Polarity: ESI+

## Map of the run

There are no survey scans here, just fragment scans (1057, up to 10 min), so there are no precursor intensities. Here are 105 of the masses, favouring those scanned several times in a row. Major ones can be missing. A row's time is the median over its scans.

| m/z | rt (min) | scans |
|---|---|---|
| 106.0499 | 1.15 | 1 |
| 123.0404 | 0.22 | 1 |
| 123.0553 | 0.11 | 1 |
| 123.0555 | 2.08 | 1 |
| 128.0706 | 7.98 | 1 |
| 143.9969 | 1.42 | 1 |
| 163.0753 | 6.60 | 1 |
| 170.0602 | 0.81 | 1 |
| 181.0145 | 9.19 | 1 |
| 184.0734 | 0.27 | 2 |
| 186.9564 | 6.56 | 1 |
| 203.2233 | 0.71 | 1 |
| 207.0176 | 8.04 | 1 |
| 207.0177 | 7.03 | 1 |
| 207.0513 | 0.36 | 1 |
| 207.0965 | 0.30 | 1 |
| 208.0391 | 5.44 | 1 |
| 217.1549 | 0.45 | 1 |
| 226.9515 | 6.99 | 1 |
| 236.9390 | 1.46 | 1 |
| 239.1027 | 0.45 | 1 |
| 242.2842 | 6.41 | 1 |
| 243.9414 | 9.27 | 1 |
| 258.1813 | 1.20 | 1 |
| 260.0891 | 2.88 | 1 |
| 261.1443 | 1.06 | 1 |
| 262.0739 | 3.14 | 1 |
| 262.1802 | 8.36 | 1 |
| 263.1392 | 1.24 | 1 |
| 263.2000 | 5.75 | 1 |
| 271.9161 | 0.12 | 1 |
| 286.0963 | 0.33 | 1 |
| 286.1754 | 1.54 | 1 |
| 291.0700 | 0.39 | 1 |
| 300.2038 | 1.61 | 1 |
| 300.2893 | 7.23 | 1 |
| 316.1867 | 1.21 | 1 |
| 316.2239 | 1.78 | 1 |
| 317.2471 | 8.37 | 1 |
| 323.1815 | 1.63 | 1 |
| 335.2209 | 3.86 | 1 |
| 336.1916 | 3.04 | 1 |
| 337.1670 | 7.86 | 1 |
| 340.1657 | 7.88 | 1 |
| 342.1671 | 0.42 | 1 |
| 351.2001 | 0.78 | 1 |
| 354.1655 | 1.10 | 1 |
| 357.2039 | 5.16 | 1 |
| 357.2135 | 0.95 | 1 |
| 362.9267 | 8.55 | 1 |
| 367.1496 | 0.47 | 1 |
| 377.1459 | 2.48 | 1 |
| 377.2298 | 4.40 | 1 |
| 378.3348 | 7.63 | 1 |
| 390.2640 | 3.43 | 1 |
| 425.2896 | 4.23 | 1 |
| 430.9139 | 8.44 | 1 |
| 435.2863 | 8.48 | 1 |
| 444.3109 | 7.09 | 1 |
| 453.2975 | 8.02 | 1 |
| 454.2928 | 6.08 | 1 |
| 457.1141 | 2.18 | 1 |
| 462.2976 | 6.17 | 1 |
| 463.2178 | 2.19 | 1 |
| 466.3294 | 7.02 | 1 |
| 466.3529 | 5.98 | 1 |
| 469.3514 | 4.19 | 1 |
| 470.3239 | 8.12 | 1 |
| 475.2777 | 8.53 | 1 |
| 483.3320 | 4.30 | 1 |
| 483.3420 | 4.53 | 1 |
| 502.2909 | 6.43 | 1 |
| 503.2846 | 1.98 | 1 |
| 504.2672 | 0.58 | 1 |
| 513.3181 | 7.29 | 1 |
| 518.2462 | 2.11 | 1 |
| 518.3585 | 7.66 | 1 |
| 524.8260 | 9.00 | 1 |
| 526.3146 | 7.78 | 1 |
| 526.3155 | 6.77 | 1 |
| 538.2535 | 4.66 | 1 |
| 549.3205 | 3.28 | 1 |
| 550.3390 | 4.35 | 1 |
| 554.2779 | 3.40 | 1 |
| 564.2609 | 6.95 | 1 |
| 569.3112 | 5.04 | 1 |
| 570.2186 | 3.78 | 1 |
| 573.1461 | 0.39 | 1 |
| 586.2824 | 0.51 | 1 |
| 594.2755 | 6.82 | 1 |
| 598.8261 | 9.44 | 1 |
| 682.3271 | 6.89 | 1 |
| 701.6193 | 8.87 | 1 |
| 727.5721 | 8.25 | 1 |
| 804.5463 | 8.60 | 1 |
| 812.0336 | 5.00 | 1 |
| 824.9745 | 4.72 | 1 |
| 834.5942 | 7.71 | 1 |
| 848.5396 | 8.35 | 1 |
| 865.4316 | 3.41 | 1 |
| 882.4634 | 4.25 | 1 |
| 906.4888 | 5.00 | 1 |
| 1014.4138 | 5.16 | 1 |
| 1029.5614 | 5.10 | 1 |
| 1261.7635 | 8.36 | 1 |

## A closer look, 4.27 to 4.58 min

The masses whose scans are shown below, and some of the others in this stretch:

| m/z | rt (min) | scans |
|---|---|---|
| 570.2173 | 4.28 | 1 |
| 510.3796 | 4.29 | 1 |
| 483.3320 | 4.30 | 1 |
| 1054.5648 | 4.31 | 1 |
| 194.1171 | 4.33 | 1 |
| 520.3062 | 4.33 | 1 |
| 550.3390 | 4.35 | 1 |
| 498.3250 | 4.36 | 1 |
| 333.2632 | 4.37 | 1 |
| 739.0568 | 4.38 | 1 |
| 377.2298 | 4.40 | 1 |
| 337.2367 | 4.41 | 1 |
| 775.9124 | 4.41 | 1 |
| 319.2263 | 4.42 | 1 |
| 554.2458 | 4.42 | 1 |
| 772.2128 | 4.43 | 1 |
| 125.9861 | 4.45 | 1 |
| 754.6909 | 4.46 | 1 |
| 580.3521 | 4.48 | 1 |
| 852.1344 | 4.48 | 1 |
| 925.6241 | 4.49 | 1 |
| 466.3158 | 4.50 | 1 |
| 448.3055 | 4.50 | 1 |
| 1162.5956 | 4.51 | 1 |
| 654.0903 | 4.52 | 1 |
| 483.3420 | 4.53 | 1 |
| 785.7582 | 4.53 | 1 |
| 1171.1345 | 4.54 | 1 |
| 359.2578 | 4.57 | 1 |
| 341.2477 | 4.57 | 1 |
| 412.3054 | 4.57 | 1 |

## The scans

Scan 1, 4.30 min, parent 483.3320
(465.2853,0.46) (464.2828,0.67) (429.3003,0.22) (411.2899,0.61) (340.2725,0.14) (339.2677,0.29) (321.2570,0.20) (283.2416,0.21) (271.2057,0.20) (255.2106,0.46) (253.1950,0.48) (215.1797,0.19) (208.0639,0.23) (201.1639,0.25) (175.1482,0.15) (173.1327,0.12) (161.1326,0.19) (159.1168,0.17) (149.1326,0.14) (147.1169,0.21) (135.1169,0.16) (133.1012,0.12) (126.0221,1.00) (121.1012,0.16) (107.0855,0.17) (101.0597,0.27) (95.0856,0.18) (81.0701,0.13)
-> C27H47O7+; most likely C27H46O7 as [M+H]+. No structure assigned. A better scan would help confirm this. Estimated probability 0.86.
Peak assignments: m/z 429.3003 C27H41O4+ (loss of 3 H2O) | m/z 411.2899 C27H39O3+ | m/z 339.2677 C24H35O+ | m/z 321.2570 C24H33+ | m/z 255.2106 C19H27+ | m/z 253.1950 C19H25+ | m/z 215.1797 C16H23+ | m/z 201.1639 C15H21+ | m/z 175.1482 C13H19+ | m/z 173.1327 C13H17+ | m/z 161.1326 C12H17+ | m/z 159.1168 C12H15+ | m/z 149.1326 C11H17+ | m/z 147.1169 C11H15+ | m/z 135.1169 C10H15+ | m/z 133.1012 C10H13+ | m/z 121.1012 C9H13+ | m/z 107.0855 C8H11+ | m/z 101.0597 C5H9O2+ | m/z 95.0856 C7H11+ | m/z 81.0701 C6H9+

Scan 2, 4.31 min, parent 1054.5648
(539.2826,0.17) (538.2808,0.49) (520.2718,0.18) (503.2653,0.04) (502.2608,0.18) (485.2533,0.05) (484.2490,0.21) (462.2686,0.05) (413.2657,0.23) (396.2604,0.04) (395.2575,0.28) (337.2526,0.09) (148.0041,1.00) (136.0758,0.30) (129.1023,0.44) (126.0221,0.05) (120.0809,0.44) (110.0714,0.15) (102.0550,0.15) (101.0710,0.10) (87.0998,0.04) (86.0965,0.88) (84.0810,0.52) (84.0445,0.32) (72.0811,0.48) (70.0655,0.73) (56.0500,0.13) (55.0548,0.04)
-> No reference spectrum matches. No confident formula. Small ions: 136.0758 C8H10NO+, 129.1023 C6H13N2O+, 120.0809 C8H10N+, 110.0714 C5H8N3+, 102.0550 C4H8NO2+, 101.0710 C4H9N2O+, 86.0965 C5H12N+, 84.0810 C5H10N+, 84.0445 C4H6NO+, 72.0811 C4H10N+, 70.0655 C4H8N+, 56.0500 C3H6N+. Possible markers: 136.0758 (tyrosine immonium), 120.0809 (phenylalanine immonium), 110.0714 (histidine immonium).

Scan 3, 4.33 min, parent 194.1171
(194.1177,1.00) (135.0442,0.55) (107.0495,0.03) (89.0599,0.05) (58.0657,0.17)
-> Tentatively (4-carboxyphenyl)methyl-trimethylazanium, C[N+](C)(C)Cc1ccc(C(=O)O)cc1 (C11H16NO2, [M]+). Estimated probability 0.58.
Chance of each structure for C11H16NO2 [M]+: (4-carboxyphenyl)methyl-trimethylazanium, C[N+](C)(C)Cc1ccc(C(=O)O)cc1, p=58% | (3-carboxyphenyl)methyl-trimethylazanium, C[N+](C)(C)Cc1cccc(C(=O)O)c1, p=6% | not listed, p=36%
Peak assignments: m/z 194.1177 precursor | m/z 135.0442 C8H7O2+ (loss of C3H9N) | m/z 107.0495 C7H7O+ (loss of C4H9NO) | m/z 58.0657 C3H8N+

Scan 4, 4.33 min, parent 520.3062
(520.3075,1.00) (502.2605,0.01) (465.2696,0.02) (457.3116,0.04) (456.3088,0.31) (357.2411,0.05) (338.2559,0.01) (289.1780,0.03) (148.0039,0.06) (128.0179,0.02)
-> C27H47NNaO5S+; most likely C27H47NO5S as [M+Na]+. No structure assigned. Estimated probability 0.75.
Peak assignments: m/z 520.3075 precursor | m/z 465.2696 C26H41O5S+ | m/z 456.3088 C26H43NNaO4+ (loss of CH4OS) | m/z 357.2411 C21H34NaO3+ | m/z 289.1780 C16H26NaO3+

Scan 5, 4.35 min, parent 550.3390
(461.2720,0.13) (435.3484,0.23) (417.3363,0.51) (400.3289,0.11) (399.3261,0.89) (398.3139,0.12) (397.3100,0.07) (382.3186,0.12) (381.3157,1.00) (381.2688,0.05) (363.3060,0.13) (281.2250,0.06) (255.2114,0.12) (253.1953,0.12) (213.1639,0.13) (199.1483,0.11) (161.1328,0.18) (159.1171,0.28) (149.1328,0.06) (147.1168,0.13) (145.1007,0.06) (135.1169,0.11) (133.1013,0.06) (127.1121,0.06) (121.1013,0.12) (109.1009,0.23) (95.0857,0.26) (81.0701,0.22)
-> Composition C27H52NO8S+; not identified further.

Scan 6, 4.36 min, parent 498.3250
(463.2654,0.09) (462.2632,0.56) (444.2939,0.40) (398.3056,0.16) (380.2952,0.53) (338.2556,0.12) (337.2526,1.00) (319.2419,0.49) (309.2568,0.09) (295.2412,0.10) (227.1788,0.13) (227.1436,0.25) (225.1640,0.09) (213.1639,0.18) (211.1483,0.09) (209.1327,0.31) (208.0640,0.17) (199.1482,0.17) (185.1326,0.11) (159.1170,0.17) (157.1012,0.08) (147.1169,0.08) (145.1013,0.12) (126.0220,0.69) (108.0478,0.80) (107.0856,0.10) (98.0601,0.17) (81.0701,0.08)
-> Comes out with scan 4, and together they fit one molecule, C27H47NO5S, as [M+Na]+ there and [M+H]+ here. Tentatively CC(CCC(=O)NCCS(C)=O)C1CCC2C3C(O)CC4CC(O)CCC4(C)C3CC(O)C12C (C27H47NO5S, [M+H]+). Estimated probability 0.69.
Chance of each structure for C27H47NO5S [M+H]+: CC(CCC(=O)NCCS(C)=O)C1CCC2C3C(O)CC4CC(O)CCC4(C)C3CC(O)C12C, p=69% | not listed, p=31%
Peak assignments: m/z 444.2939 C27H42NO2S+ (loss of 3 H2O) | m/z 398.3056 C26H40NO2+ | m/z 380.2952 C26H38NO+ | m/z 337.2526 C24H33O+ | m/z 319.2419 C24H31+ | m/z 227.1788 C17H23+ | m/z 227.1436 C16H19O+ | m/z 225.1640 C17H21+ | m/z 213.1639 C16H21+ | m/z 211.1483 C16H19+ | m/z 209.1327 C16H17+ | m/z 208.0640 C7H14NO4S+ | m/z 199.1482 C15H19+ | m/z 185.1326 C14H17+ | m/z 159.1170 C12H15+ | m/z 157.1012 C12H13+ | m/z 147.1169 C11H15+ | m/z 145.1013 C11H13+ | m/z 126.0220 C2H8NO3S+ | m/z 108.0478 C3H10NOS+ | m/z 107.0856 C8H11+ | m/z 98.0601 C5H8NO+ | m/z 81.0701 C6H9+

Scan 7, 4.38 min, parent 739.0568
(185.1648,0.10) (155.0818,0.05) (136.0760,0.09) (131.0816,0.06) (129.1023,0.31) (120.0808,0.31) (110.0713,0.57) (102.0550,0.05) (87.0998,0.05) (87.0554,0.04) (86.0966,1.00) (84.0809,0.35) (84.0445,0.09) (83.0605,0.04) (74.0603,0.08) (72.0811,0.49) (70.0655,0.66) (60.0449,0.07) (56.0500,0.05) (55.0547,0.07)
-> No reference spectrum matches. No confident formula. Small ions: 155.0818 C7H11N2O2+, 136.0760 C8H10NO+, 131.0816 C5H11N2O2+, 129.1023 C6H13N2O+, 120.0808 C8H10N+, 110.0713 C5H8N3+, 86.0966 C5H12N+, 84.0809 C5H10N+, 84.0445 C4H6NO+, 74.0603 C3H8NO+, 72.0811 C4H10N+, 70.0655 C4H8N+, 60.0449 C2H6NO+, 56.0500 C3H6N+, 55.0547 C4H7+. Possible markers: 120.0808 (phenylalanine immonium), 110.0713 (histidine immonium), 86.0966 (leucine or isoleucine immonium).

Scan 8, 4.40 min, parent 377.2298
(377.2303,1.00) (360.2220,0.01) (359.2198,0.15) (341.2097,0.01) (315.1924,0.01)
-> Tentatively dinoprost, CCCCCC(O)C=CC1C(O)CC(O)C1CC=CCCCC(=O)O (C20H34O5, [M+Na]+). Estimated probability 0.68. Class: Fatty Acyls.
Chance of each structure for C20H34O5 [M+Na]+: dinoprost, CCCCCC(O)C=CC1C(O)CC(O)C1CC=CCCCC(=O)O, p=68% | 5-F2c-IsoP, CCCCCC=CCC1C(O)CC(O)C1C=CC(O)CCCC(=O)O, p=5% | CCCCCC1C(=O)CC(O)C1C=CC(O)CCCCCCC(=O)O, p=4% | CCC(O)C=CC1C(O)CC(O)C1CC=CCCCCCCC(=O)O, p=4% | not listed, p=19%
Peak assignments: m/z 377.2303 precursor | m/z 359.2198 C20H32NaO4+ (loss of H2O) | m/z 315.1924 C18H28NaO3+ (loss of C2H6O2)

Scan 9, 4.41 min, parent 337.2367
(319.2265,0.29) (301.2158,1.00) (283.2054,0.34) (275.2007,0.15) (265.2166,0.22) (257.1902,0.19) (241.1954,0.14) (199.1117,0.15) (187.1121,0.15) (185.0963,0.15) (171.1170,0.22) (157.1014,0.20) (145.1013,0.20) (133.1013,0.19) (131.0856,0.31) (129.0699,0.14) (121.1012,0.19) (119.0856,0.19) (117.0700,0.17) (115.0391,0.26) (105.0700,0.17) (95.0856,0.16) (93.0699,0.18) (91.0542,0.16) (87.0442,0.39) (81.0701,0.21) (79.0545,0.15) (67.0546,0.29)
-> Composition C20H33O4+; not identified further. Estimated probability 1.00.
Peak assignments: m/z 319.2265 C20H31O3+ (loss of H2O) | m/z 301.2158 C20H29O2+ (loss of 2 H2O) | m/z 283.2054 C20H27O+ (loss of 3 H2O) | m/z 275.2007 C18H27O2+ (loss of C2H6O2) | m/z 265.2166 C17H29O2+ (loss of C3H4O2) | m/z 257.1902 C18H25O+ | m/z 241.1954 C18H25+ | m/z 185.0963 C13H13O+ | m/z 171.1170 C13H15+ | m/z 157.1014 C12H13+ | m/z 145.1013 C11H13+ | m/z 133.1013 C10H13+ | m/z 131.0856 C10H11+ | m/z 129.0699 C10H9+ | m/z 121.1012 C9H13+ | m/z 119.0856 C9H11+ | m/z 117.0700 C9H9+ | m/z 115.0391 C5H7O3+ | m/z 105.0700 C8H9+ | m/z 95.0856 C7H11+ | m/z 93.0699 C7H9+ | m/z 91.0542 C7H7+ | m/z 87.0442 C4H7O2+ | m/z 81.0701 C6H9+ | m/z 79.0545 C6H7+ | m/z 67.0546 C5H7+

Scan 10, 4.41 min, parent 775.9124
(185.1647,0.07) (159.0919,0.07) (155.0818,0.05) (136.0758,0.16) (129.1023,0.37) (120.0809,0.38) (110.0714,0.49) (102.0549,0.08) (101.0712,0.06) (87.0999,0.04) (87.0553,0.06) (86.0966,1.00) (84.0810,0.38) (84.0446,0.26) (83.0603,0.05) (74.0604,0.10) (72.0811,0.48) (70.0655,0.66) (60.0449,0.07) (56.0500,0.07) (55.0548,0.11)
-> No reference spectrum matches. No confident formula. Small ions: 159.0919 C10H11N2+, 155.0818 C7H11N2O2+, 136.0758 C8H10NO+, 129.1023 C6H13N2O+, 120.0809 C8H10N+, 110.0714 C5H8N3+, 102.0549 C4H8NO2+, 101.0712 C4H9N2O+, 87.0553 C3H7N2O+, 86.0966 C5H12N+, 84.0810 C5H10N+, 84.0446 C4H6NO+, 83.0603 C4H7N2+, 74.0604 C3H8NO+, 72.0811 C4H10N+, 70.0655 C4H8N+, 60.0449 C2H6NO+, 56.0500 C3H6N+, 55.0548 C4H7+. Possible markers: 136.0758 (tyrosine immonium), 120.0809 (phenylalanine immonium), 110.0714 (histidine immonium).

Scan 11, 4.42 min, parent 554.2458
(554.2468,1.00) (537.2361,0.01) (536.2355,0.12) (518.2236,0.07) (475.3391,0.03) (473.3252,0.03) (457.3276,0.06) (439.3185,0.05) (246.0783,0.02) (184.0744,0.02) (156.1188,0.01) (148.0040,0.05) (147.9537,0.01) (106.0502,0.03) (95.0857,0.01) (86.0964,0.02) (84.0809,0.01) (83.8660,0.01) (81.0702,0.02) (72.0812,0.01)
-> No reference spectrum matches. No confident formula. Mass differences fit H2O to 536.2355, 2 H2O to 518.2236. Small ions: 106.0502 C3H8NO3+, 95.0857 C7H11+, 86.0964 C5H12N+, 84.0809 C5H10N+, 81.0702 C6H9+, 72.0812 C4H10N+.

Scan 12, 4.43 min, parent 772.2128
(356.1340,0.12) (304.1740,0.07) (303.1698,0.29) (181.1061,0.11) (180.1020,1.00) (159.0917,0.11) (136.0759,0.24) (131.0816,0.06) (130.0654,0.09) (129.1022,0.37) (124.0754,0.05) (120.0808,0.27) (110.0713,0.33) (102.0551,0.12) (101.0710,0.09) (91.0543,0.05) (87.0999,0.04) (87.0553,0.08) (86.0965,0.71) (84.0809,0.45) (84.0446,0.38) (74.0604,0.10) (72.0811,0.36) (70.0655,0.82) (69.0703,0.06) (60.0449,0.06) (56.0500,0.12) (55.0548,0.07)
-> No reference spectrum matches. No confident formula. Small ions: 159.0917 C10H11N2+, 136.0759 C8H10NO+, 131.0816 C5H11N2O2+, 130.0654 C9H8N+, 129.1022 C6H13N2O+, 120.0808 C8H10N+, 110.0713 C5H8N3+, 102.0551 C4H8NO2+, 101.0710 C4H9N2O+, 91.0543 C7H7+, 87.0553 C3H7N2O+, 86.0965 C5H12N+, 84.0809 C5H10N+, 84.0446 C4H6NO+, 74.0604 C3H8NO+, 72.0811 C4H10N+, 70.0655 C4H8N+, 69.0703 C5H9+, 60.0449 C2H6NO+, 56.0500 C3H6N+, 55.0548 C4H7+. Possible markers: 136.0759 (tyrosine immonium), 120.0808 (phenylalanine immonium), 110.0713 (histidine immonium).

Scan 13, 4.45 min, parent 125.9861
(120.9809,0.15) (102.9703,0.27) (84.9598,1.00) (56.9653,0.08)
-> Probably not a sample metabolite as such: calcium adduct ion, CaC3H4NO2+. Estimated probability 0.65.

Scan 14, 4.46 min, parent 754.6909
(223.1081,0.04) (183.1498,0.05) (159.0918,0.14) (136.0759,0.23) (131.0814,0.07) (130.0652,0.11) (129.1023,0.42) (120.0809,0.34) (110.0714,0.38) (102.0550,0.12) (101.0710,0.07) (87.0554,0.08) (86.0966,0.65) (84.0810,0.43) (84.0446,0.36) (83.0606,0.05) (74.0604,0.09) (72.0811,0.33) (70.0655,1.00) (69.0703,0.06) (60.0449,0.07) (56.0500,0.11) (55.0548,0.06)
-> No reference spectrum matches. No confident formula. Small ions: 159.0918 C10H11N2+, 136.0759 C8H10NO+, 131.0814 C5H11N2O2+, 130.0652 C9H8N+, 129.1023 C6H13N2O+, 120.0809 C8H10N+, 110.0714 C5H8N3+, 102.0550 C4H8NO2+, 101.0710 C4H9N2O+, 87.0554 C3H7N2O+, 86.0966 C5H12N+, 84.0810 C5H10N+, 84.0446 C4H6NO+, 74.0604 C3H8NO+, 72.0811 C4H10N+, 70.0655 C4H8N+, 69.0703 C5H9+, 60.0449 C2H6NO+, 56.0500 C3H6N+, 55.0548 C4H7+. Possible markers: 136.0759 (tyrosine immonium), 120.0809 (phenylalanine immonium), 110.0714 (histidine immonium).

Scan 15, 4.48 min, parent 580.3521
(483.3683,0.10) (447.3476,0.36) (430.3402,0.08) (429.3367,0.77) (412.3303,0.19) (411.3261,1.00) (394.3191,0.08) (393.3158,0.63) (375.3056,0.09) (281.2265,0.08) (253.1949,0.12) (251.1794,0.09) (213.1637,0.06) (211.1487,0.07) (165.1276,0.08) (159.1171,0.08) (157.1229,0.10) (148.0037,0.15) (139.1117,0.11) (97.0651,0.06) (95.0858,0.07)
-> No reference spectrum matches. No confident formula. Small ions: 165.1276 C11H17O+, 159.1171 C12H15+, 157.1229 C9H17O2+, 97.0651 C6H9O+, 95.0858 C7H11+.

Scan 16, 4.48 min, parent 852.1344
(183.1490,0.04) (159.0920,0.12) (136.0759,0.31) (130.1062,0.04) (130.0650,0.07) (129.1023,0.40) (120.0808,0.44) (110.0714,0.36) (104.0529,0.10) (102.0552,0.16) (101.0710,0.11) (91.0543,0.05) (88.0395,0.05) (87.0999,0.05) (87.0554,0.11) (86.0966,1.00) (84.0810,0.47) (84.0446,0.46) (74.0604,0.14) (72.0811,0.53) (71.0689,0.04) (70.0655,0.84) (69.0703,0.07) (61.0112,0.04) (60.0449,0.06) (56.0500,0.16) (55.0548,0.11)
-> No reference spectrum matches. No confident formula. Small ions: 159.0920 C10H11N2+, 136.0759 C8H10NO+, 130.0650 C9H8N+, 129.1023 C6H13N2O+, 120.0808 C8H10N+, 110.0714 C5H8N3+, 102.0552 C4H8NO2+, 101.0710 C4H9N2O+, 91.0543 C7H7+, 87.0554 C3H7N2O+, 86.0966 C5H12N+, 84.0810 C5H10N+, 84.0446 C4H6NO+, 74.0604 C3H8NO+, 72.0811 C4H10N+, 70.0655 C4H8N+, 69.0703 C5H9+, 60.0449 C2H6NO+, 56.0500 C3H6N+, 55.0548 C4H7+. Possible markers: 136.0759 (tyrosine immonium), 120.0808 (phenylalanine immonium), 110.0714 (histidine immonium).

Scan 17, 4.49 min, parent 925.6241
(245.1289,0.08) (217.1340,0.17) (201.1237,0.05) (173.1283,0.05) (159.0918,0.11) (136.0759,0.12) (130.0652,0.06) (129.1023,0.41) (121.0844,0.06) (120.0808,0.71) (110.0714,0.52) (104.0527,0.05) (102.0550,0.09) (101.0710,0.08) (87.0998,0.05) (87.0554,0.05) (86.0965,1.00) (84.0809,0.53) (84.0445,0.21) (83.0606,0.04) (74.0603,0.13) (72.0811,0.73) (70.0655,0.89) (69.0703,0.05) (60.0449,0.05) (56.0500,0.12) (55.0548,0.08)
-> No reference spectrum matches. No confident formula. Small ions: 159.0918 C10H11N2+, 136.0759 C8H10NO+, 130.0652 C9H8N+, 129.1023 C6H13N2O+, 120.0808 C8H10N+, 110.0714 C5H8N3+, 102.0550 C4H8NO2+, 101.0710 C4H9N2O+, 86.0965 C5H12N+, 84.0809 C5H10N+, 84.0445 C4H6NO+, 74.0603 C3H8NO+, 72.0811 C4H10N+, 70.0655 C4H8N+, 69.0703 C5H9+, 56.0500 C3H6N+, 55.0548 C4H7+. Possible markers: 120.0808 (phenylalanine immonium), 110.0714 (histidine immonium), 86.0965 (leucine or isoleucine immonium).

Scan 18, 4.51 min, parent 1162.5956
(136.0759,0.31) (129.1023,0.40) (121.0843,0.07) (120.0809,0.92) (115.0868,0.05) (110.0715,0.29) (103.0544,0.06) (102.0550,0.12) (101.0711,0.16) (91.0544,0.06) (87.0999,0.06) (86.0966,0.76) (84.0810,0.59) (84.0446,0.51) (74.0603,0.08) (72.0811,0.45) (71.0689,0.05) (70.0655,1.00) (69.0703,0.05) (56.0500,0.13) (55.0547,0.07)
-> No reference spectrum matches. No confident formula. Small ions: 136.0759 C8H10NO+, 129.1023 C6H13N2O+, 120.0809 C8H10N+, 115.0868 C5H11N2O+, 110.0715 C5H8N3+, 103.0544 C8H7+, 102.0550 C4H8NO2+, 101.0711 C4H9N2O+, 91.0544 C7H7+, 86.0966 C5H12N+, 84.0810 C5H10N+, 84.0446 C4H6NO+, 74.0603 C3H8NO+, 72.0811 C4H10N+, 70.0655 C4H8N+, 56.0500 C3H6N+, 55.0547 C4H7+. Possible markers: 136.0759 (tyrosine immonium), 120.0809 (phenylalanine immonium), 110.0715 (histidine immonium).

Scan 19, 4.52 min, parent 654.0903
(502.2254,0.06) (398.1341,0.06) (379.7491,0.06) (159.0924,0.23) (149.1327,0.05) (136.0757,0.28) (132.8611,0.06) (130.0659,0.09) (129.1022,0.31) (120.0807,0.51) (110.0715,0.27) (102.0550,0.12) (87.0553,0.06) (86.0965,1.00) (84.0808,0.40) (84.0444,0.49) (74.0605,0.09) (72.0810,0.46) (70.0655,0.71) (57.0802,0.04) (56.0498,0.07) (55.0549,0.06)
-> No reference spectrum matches. No confident formula. Small ions: 159.0924 C10H11N2+, 149.1327 C11H17+, 136.0757 C8H10NO+, 130.0659 C9H8N+, 129.1022 C6H13N2O+, 120.0807 C8H10N+, 110.0715 C5H8N3+, 102.0550 C4H8NO2+, 87.0553 C3H7N2O+, 86.0965 C5H12N+, 84.0808 C5H10N+, 84.0444 C4H6NO+, 74.0605 C3H8NO+, 72.0810 C4H10N+, 70.0655 C4H8N+, 56.0498 C3H6N+, 55.0549 C4H7+. Possible markers: 159.0924 (tryptophan immonium), 136.0757 (tyrosine immonium), 120.0807 (phenylalanine immonium).

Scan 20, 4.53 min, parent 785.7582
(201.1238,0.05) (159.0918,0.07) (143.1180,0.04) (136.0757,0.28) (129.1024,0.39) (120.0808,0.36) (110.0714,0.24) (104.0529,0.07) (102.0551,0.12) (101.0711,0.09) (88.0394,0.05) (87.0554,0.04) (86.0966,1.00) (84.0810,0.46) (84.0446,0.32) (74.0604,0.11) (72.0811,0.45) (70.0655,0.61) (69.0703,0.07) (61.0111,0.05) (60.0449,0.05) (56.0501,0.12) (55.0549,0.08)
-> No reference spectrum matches. No confident formula. Small ions: 159.0918 C10H11N2+, 136.0757 C8H10NO+, 129.1024 C6H13N2O+, 120.0808 C8H10N+, 110.0714 C5H8N3+, 102.0551 C4H8NO2+, 101.0711 C4H9N2O+, 86.0966 C5H12N+, 84.0810 C5H10N+, 84.0446 C4H6NO+, 74.0604 C3H8NO+, 72.0811 C4H10N+, 70.0655 C4H8N+, 69.0703 C5H9+, 60.0449 C2H6NO+, 56.0501 C3H6N+, 55.0549 C4H7+. Possible markers: 136.0757 (tyrosine immonium), 120.0808 (phenylalanine immonium), 110.0714 (histidine immonium).

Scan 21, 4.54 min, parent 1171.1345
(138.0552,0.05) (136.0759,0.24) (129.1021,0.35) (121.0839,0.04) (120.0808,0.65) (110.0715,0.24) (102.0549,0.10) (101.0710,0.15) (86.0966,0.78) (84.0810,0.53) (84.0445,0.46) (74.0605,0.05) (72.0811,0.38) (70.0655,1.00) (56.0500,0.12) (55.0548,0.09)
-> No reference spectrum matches. No confident formula. Small ions: 138.0552 C7H8NO2+, 136.0759 C8H10NO+, 120.0808 C8H10N+, 110.0715 C5H8N3+, 102.0549 C4H8NO2+, 101.0710 C4H9N2O+, 86.0966 C5H12N+, 84.0810 C5H10N+, 84.0445 C4H6NO+, 74.0605 C3H8NO+, 72.0811 C4H10N+, 70.0655 C4H8N+, 56.0500 C3H6N+, 55.0548 C4H7+. Possible markers: 136.0759 (tyrosine immonium), 120.0808 (phenylalanine immonium), 110.0715 (histidine immonium).

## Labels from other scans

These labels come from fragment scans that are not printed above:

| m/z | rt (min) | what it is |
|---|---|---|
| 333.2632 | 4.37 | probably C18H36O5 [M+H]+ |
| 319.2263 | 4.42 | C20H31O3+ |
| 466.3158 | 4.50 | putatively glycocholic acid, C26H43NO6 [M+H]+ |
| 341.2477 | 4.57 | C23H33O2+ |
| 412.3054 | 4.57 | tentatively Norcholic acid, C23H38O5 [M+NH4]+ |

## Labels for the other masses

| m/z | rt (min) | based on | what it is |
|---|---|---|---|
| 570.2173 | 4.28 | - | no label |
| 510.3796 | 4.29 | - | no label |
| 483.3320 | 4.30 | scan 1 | probably C27H46O7 [M+H]+ |
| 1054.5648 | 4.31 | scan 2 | no label |
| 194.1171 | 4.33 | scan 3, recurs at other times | tentatively (4-carboxyphenyl)methyl-trimethylazanium, C11H16NO2 [M]+, usually a lab contaminant (perhaps background, or a peak's tail) |
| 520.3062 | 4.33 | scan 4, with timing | probably [M+Na]+ of the molecule that gives 498.3250 (C27H47NO5S) |
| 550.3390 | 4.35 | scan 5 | probably C27H52NO8S+ |
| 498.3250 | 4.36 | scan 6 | tentatively CC(CCC(=O)NCCS(C)=O)C1CCC2C3C(O)CC4CC(O)CCC4(C)C3CC(O)C12C, C27H47NO5S [M+H]+ |
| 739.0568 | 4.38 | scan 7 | no label |
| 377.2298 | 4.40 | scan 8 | tentatively dinoprost, C20H34O5 [M+Na]+ |
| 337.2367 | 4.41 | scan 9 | C20H33O4+ |
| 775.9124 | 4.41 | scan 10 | no label |
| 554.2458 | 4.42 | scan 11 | no label |
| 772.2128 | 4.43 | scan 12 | no label |
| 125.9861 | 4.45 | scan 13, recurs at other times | probably a calcium adduct ion (perhaps background, or a peak's tail) |
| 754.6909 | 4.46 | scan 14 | no label |
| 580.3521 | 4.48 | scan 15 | no label |
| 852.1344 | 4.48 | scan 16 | no label |
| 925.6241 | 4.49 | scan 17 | no label |
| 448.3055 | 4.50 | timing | probably [M+H-H2O]+ of the molecule that gives 466.3158 (putatively glycocholic acid) |
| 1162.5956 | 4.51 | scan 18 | no label |
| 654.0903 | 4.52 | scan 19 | no label |
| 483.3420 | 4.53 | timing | probably [M+NH4]+ of the molecule that gives 466.3158 (putatively glycocholic acid) |
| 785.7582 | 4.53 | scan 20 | no label |
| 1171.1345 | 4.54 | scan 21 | no label |
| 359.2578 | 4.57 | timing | probably [M+H-2H2O]+ of the molecule that gives 412.3054 (tentatively Norcholic acid) |

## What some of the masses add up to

- At 4.36 min, 2 masses probably come from one molecule, tentatively CC(CCC(=O)NCCS(C)=O)C1CCC2C3C(O)CC4CC(O)CCC4(C)C3CC(O)C12C (C27H47NO5S): 498.3250 [M+H]+ and 520.3062 [M+Na]+.
- At 4.50 min, 3 masses probably come from one molecule, putatively glycocholic acid (C26H43NO6): 466.3158 [M+H]+, 483.3420 [M+NH4]+ and 448.3055 [M+H-H2O]+.
- At 4.57 min, 2 masses probably come from one molecule, tentatively Norcholic acid (C23H38O5): 412.3054 [M+NH4]+ and 359.2578 [M+H-2H2O]+.